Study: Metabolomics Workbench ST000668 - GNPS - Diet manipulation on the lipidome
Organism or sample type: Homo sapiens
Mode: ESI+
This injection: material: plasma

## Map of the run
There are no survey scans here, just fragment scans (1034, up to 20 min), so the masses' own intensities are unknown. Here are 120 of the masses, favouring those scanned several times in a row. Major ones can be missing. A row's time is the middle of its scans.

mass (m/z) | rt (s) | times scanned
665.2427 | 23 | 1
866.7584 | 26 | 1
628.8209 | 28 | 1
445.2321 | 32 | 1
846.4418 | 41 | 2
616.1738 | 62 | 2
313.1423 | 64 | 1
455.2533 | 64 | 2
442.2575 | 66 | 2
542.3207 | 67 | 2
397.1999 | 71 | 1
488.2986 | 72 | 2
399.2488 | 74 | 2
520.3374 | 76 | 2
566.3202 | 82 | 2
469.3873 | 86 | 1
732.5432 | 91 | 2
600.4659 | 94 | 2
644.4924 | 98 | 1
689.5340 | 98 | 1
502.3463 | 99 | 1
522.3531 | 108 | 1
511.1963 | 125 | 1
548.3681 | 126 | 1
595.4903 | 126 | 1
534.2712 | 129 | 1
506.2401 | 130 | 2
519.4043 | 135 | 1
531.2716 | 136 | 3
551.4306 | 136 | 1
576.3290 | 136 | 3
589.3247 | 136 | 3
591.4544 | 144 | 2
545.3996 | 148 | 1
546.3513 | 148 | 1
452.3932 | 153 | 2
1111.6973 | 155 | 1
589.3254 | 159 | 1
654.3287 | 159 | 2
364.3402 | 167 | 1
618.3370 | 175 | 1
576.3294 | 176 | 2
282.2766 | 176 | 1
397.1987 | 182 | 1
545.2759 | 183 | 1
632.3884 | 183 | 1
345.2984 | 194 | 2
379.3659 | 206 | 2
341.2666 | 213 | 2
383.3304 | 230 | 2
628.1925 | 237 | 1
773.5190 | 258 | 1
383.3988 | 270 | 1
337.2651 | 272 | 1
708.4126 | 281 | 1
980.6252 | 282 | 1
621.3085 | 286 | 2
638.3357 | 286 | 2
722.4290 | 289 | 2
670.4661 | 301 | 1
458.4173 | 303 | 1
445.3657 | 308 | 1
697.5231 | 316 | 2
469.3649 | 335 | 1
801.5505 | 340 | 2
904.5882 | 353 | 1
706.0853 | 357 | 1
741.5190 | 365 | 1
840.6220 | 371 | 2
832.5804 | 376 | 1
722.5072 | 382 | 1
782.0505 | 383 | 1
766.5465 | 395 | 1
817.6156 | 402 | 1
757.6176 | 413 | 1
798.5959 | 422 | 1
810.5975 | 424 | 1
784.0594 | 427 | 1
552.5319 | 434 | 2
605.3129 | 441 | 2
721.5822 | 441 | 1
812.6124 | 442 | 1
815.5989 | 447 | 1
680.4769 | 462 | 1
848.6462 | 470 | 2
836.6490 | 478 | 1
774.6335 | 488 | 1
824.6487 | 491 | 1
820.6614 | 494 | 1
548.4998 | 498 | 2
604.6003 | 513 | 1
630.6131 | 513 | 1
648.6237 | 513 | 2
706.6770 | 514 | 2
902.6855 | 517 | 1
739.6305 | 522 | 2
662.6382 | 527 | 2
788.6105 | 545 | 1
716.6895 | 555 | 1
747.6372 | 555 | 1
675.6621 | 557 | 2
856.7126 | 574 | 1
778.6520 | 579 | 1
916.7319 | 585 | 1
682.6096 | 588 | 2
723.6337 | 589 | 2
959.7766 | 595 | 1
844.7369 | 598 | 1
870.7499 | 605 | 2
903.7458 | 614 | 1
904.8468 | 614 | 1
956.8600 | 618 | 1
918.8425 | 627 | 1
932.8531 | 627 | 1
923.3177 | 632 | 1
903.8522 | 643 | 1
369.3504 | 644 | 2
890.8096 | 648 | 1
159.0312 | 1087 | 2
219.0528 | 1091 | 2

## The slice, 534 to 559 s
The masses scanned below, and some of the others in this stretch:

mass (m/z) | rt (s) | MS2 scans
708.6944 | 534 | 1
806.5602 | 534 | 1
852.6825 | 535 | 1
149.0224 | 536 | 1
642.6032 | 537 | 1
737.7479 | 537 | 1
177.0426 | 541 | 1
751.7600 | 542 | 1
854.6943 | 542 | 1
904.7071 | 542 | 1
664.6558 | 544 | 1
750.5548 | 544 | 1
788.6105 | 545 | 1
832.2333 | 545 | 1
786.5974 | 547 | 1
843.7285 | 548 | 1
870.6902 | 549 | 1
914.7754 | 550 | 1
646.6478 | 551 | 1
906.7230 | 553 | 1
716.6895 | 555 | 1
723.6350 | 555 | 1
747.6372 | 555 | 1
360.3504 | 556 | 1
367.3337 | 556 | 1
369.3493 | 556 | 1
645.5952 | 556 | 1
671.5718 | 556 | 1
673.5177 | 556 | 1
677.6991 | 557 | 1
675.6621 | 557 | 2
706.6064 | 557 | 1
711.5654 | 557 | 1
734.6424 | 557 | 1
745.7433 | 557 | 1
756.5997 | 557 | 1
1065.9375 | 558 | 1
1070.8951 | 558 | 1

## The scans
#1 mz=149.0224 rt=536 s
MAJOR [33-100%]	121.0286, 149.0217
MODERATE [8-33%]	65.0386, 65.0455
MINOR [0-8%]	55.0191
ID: Composition C8H5O3+; not identified further.
Annotated peaks: m/z 149.0217 C8H5O3+ (precursor); m/z 121.0286 C7H5O2+ (loss of CO); m/z 65.0386 C5H5+ (loss of C3O3)

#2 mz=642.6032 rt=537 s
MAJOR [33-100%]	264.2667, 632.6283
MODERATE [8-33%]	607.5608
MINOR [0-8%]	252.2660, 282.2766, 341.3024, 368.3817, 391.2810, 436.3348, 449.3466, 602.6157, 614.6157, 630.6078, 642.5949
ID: Composition C39H80NO5+; not identified further. Some main peaks are unassigned, so the spectrum may be mixed.

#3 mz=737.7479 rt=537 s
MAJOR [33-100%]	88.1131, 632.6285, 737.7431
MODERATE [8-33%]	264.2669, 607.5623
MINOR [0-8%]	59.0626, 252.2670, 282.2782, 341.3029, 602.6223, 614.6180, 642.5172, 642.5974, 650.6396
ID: Small ions: 88.1131 C5H14N+. Candidate ion formulas, none certain: C47H97N2O3+ 0.20.

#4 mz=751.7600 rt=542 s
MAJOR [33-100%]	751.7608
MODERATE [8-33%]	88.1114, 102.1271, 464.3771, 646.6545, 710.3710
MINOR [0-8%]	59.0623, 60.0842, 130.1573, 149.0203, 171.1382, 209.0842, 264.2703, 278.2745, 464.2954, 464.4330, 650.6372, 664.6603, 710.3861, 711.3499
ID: Small ions: 102.1271 C6H16N+, 88.1114 C5H14N+.

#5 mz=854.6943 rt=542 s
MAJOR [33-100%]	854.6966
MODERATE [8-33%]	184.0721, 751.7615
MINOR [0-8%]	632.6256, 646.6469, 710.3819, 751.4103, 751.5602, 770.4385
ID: ether phosphatidylcholine; PC O-42:3; C50H96NO7P; [M+H]+.
Annotated peaks: m/z 854.6966 C50H97NO7P+ (precursor); m/z 184.0721 C5H15NO4P+

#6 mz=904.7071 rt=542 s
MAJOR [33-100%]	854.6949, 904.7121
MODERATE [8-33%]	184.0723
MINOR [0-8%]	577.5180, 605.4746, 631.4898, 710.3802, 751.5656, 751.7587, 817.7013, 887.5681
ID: Best ion formula, uncertain: C54H99NO7P+.
Annotated peaks: m/z 904.7121 C54H99NO7P+ (precursor); m/z 854.6949 C50H97NO7P+ (loss of C4H2); m/z 184.0723 C5H15NO4P+

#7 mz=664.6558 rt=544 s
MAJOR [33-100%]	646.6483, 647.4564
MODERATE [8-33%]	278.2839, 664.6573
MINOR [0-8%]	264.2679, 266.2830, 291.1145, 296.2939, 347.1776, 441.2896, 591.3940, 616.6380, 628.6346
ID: Composition C43H86NO3+; not identified further.

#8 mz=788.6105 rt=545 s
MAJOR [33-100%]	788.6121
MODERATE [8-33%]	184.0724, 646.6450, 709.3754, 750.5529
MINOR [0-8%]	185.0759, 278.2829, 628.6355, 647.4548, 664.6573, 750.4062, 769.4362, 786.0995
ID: [M+H]+ of PC 36:1, C44H86NO8P (rule-based lipid annotation). Sum composition; the individual chains are not resolved.
Annotated peaks: m/z 788.6121 C44H87NO8P+ (precursor); m/z 664.6573 C43H86NO3+; m/z 646.6450 C43H84NO2+; m/z 628.6355 C43H82NO+; m/z 278.2829 C19H36N+; m/z 184.0724 C5H15NO4P+

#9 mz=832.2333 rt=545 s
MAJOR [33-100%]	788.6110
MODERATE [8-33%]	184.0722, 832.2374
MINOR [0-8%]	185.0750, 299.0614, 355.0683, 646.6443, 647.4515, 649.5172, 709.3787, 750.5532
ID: Reads as siloxane background ion. A better scan would help confirm this.

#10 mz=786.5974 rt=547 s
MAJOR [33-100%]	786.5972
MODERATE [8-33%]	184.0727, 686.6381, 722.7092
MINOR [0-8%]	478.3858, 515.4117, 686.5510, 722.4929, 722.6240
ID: [M+H]+ of PC 36:2, C44H84NO8P (rule-based lipid annotation).
Annotated peaks: m/z 786.5972 C44H85NO8P+ (precursor); m/z 184.0727 C5H15NO4P+

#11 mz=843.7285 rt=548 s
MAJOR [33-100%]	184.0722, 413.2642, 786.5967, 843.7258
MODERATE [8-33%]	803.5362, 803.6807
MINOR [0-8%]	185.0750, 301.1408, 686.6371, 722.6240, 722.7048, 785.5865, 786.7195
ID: Best ion formula, uncertain: C49H100N2O6P+.

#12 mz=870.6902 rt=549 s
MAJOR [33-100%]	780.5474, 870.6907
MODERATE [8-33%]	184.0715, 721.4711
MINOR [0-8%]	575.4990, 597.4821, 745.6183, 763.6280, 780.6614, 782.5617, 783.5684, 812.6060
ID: Best ion formula, uncertain: C50H97NO8P+.

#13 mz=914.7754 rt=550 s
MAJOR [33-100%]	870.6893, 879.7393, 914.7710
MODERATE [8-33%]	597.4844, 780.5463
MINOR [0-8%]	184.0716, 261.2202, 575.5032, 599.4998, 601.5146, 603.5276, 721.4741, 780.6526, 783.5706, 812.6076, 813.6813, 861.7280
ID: Best ion formula, uncertain: C57H104NO7+. A better scan would help confirm this. Some main peaks are unassigned, so the spectrum may be mixed.

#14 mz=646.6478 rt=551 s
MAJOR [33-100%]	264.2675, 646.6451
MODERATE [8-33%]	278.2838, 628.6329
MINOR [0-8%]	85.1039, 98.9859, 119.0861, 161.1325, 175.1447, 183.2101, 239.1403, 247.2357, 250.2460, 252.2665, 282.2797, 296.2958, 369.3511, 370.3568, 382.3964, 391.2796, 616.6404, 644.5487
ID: [M+H-H2O]+ of Cer 43:1;O2, C43H85NO3 (rule-based lipid annotation).
Annotated peaks: m/z 646.6451 C43H84NO2+ (precursor); m/z 628.6329 C43H82NO+ (loss of H2O); m/z 296.2958 C19H38NO+; m/z 282.2797 C18H36NO+; m/z 278.2838 C19H36N+; m/z 264.2675 C18H34N+; m/z 252.2665 C17H34N+

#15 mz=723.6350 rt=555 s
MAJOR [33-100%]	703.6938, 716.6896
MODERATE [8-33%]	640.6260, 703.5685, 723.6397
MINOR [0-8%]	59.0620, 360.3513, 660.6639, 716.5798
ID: Best ion formula, uncertain: C47H83N2O3+. This ion alone may not settle the call. Some main peaks are unassigned, so the spectrum may be mixed.

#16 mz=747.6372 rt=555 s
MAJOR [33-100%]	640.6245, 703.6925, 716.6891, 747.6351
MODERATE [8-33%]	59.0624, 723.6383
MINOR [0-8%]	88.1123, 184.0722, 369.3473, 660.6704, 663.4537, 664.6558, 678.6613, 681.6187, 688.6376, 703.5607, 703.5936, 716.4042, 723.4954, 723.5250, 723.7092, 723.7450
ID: Best ion formula, uncertain: C49H83N2O3+. This ion alone may not settle the call. Some main peaks are unassigned, so the spectrum may be mixed.

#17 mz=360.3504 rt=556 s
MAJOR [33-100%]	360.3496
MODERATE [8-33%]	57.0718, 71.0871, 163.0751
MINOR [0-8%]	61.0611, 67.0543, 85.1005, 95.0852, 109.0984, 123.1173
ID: Small ions: 123.1173 C9H15+, 95.0852 C7H11+, 85.1005 C6H13+, 67.0543 C5H7+.

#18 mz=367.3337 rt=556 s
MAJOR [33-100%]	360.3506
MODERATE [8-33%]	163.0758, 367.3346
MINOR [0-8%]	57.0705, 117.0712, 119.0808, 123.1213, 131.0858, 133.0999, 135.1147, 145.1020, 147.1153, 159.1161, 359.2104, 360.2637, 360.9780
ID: Best ion formula, uncertain: C27H43+. Possibly formed in the source. Some main peaks are unassigned, so the spectrum may be mixed.

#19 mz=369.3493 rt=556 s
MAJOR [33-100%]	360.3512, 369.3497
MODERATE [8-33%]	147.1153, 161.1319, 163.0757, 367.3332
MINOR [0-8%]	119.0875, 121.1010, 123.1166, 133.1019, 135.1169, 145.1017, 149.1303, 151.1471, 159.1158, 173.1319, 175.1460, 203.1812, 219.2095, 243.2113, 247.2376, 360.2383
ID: Composition C27H45+; not identified further. Possibly formed in the source. Some main peaks are unassigned, so the spectrum may be mixed.

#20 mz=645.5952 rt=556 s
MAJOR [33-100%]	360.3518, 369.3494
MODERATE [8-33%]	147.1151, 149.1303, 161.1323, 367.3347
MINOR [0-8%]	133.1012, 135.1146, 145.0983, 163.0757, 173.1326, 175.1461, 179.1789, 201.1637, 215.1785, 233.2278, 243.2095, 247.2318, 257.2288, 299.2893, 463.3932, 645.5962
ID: Small ions: 161.1323 C12H17+, 133.1012 C10H13+.

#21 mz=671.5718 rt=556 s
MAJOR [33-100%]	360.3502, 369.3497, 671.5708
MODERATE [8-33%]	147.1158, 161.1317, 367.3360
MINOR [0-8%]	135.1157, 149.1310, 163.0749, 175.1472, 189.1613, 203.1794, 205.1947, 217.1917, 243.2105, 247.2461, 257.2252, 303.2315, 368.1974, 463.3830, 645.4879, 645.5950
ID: Likely the lipid CE 20:5 (C47H74O2, [M+H]+).
Annotated peaks: m/z 671.5708 C47H75O2+ (precursor); m/z 369.3497 C27H45+; m/z 367.3360 C27H43+; m/z 303.2315 C20H31O2+; m/z 175.1472 C13H19+; m/z 161.1317 C12H17+; m/z 147.1158 C11H15+; m/z 135.1157 C10H15+

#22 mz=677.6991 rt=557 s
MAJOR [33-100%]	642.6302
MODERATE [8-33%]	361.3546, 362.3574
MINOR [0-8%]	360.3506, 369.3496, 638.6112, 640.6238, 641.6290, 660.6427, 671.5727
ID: Reads as inorganic or metal-containing ion.

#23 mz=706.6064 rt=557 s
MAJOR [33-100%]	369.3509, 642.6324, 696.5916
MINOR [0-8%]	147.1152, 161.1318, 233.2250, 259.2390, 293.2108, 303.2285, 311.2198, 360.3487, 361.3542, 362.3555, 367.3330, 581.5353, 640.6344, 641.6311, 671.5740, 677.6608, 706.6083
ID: Composition C47H80NO3+; not identified further. Some main peaks are unassigned, so the spectrum may be mixed.

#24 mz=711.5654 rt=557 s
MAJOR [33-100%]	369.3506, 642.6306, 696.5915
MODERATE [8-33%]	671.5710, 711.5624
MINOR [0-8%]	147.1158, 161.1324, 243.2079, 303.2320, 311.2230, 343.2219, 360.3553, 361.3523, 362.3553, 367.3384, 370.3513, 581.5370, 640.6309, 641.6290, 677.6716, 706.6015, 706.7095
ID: Best ion formula, uncertain: C47H76NaO3+. Some main peaks are unassigned, so the spectrum may be mixed.

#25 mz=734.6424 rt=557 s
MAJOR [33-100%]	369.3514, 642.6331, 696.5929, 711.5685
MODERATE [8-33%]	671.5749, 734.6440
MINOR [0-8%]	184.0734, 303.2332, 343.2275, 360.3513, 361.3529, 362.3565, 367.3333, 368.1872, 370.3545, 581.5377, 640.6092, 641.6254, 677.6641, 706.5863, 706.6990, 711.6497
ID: Best ion formula, uncertain: C49H84NO3+. A better scan would help confirm this.

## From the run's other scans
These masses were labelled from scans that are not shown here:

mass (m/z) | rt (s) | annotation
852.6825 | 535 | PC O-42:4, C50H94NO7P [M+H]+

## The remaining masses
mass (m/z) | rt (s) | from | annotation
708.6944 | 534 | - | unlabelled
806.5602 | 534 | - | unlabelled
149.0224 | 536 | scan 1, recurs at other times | C8H5O3+ (perhaps background, or a peak's tail)
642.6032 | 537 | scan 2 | probably C39H80NO5+ (the spectrum may be mixed)
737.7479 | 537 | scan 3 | unlabelled
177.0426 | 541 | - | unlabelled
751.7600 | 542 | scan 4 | unlabelled
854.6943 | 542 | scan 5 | PC O-42:3, C50H96NO7P [M+H]+
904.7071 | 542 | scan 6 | tentatively C54H99NO7P+
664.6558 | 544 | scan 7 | probably C43H86NO3+
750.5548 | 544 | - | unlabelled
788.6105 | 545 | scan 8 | PC 36:1, C44H86NO8P [M+H]+
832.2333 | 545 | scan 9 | probably a siloxane background ion
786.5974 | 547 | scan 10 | PC 36:2, C44H84NO8P [M+H]+
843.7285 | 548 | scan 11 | tentatively C49H100N2O6P+
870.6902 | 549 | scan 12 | tentatively C50H97NO8P+
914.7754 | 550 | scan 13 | tentatively C57H104NO7+ (the spectrum may be mixed)
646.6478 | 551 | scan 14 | Cer 43:1;O2, C43H85NO3 [M+H-H2O]+
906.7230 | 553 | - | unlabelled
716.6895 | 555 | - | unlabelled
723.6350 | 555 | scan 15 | tentatively C47H83N2O3+ (the spectrum may be mixed)
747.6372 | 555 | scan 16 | tentatively C49H83N2O3+ (the spectrum may be mixed)
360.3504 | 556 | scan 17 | unlabelled
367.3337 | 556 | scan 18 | tentatively C27H43+ (the spectrum may be mixed)
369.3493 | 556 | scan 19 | probably C27H45+ (the spectrum may be mixed)
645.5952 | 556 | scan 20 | unlabelled
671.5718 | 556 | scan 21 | likely CE 20:5, C47H74O2 [M+H]+
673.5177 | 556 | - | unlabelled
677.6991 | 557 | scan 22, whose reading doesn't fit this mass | unlabelled
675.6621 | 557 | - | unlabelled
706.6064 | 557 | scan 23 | probably C47H80NO3+ (the spectrum may be mixed)
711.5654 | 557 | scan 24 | tentatively C47H76NaO3+ (the spectrum may be mixed)
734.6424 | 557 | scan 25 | tentatively C49H84NO3+
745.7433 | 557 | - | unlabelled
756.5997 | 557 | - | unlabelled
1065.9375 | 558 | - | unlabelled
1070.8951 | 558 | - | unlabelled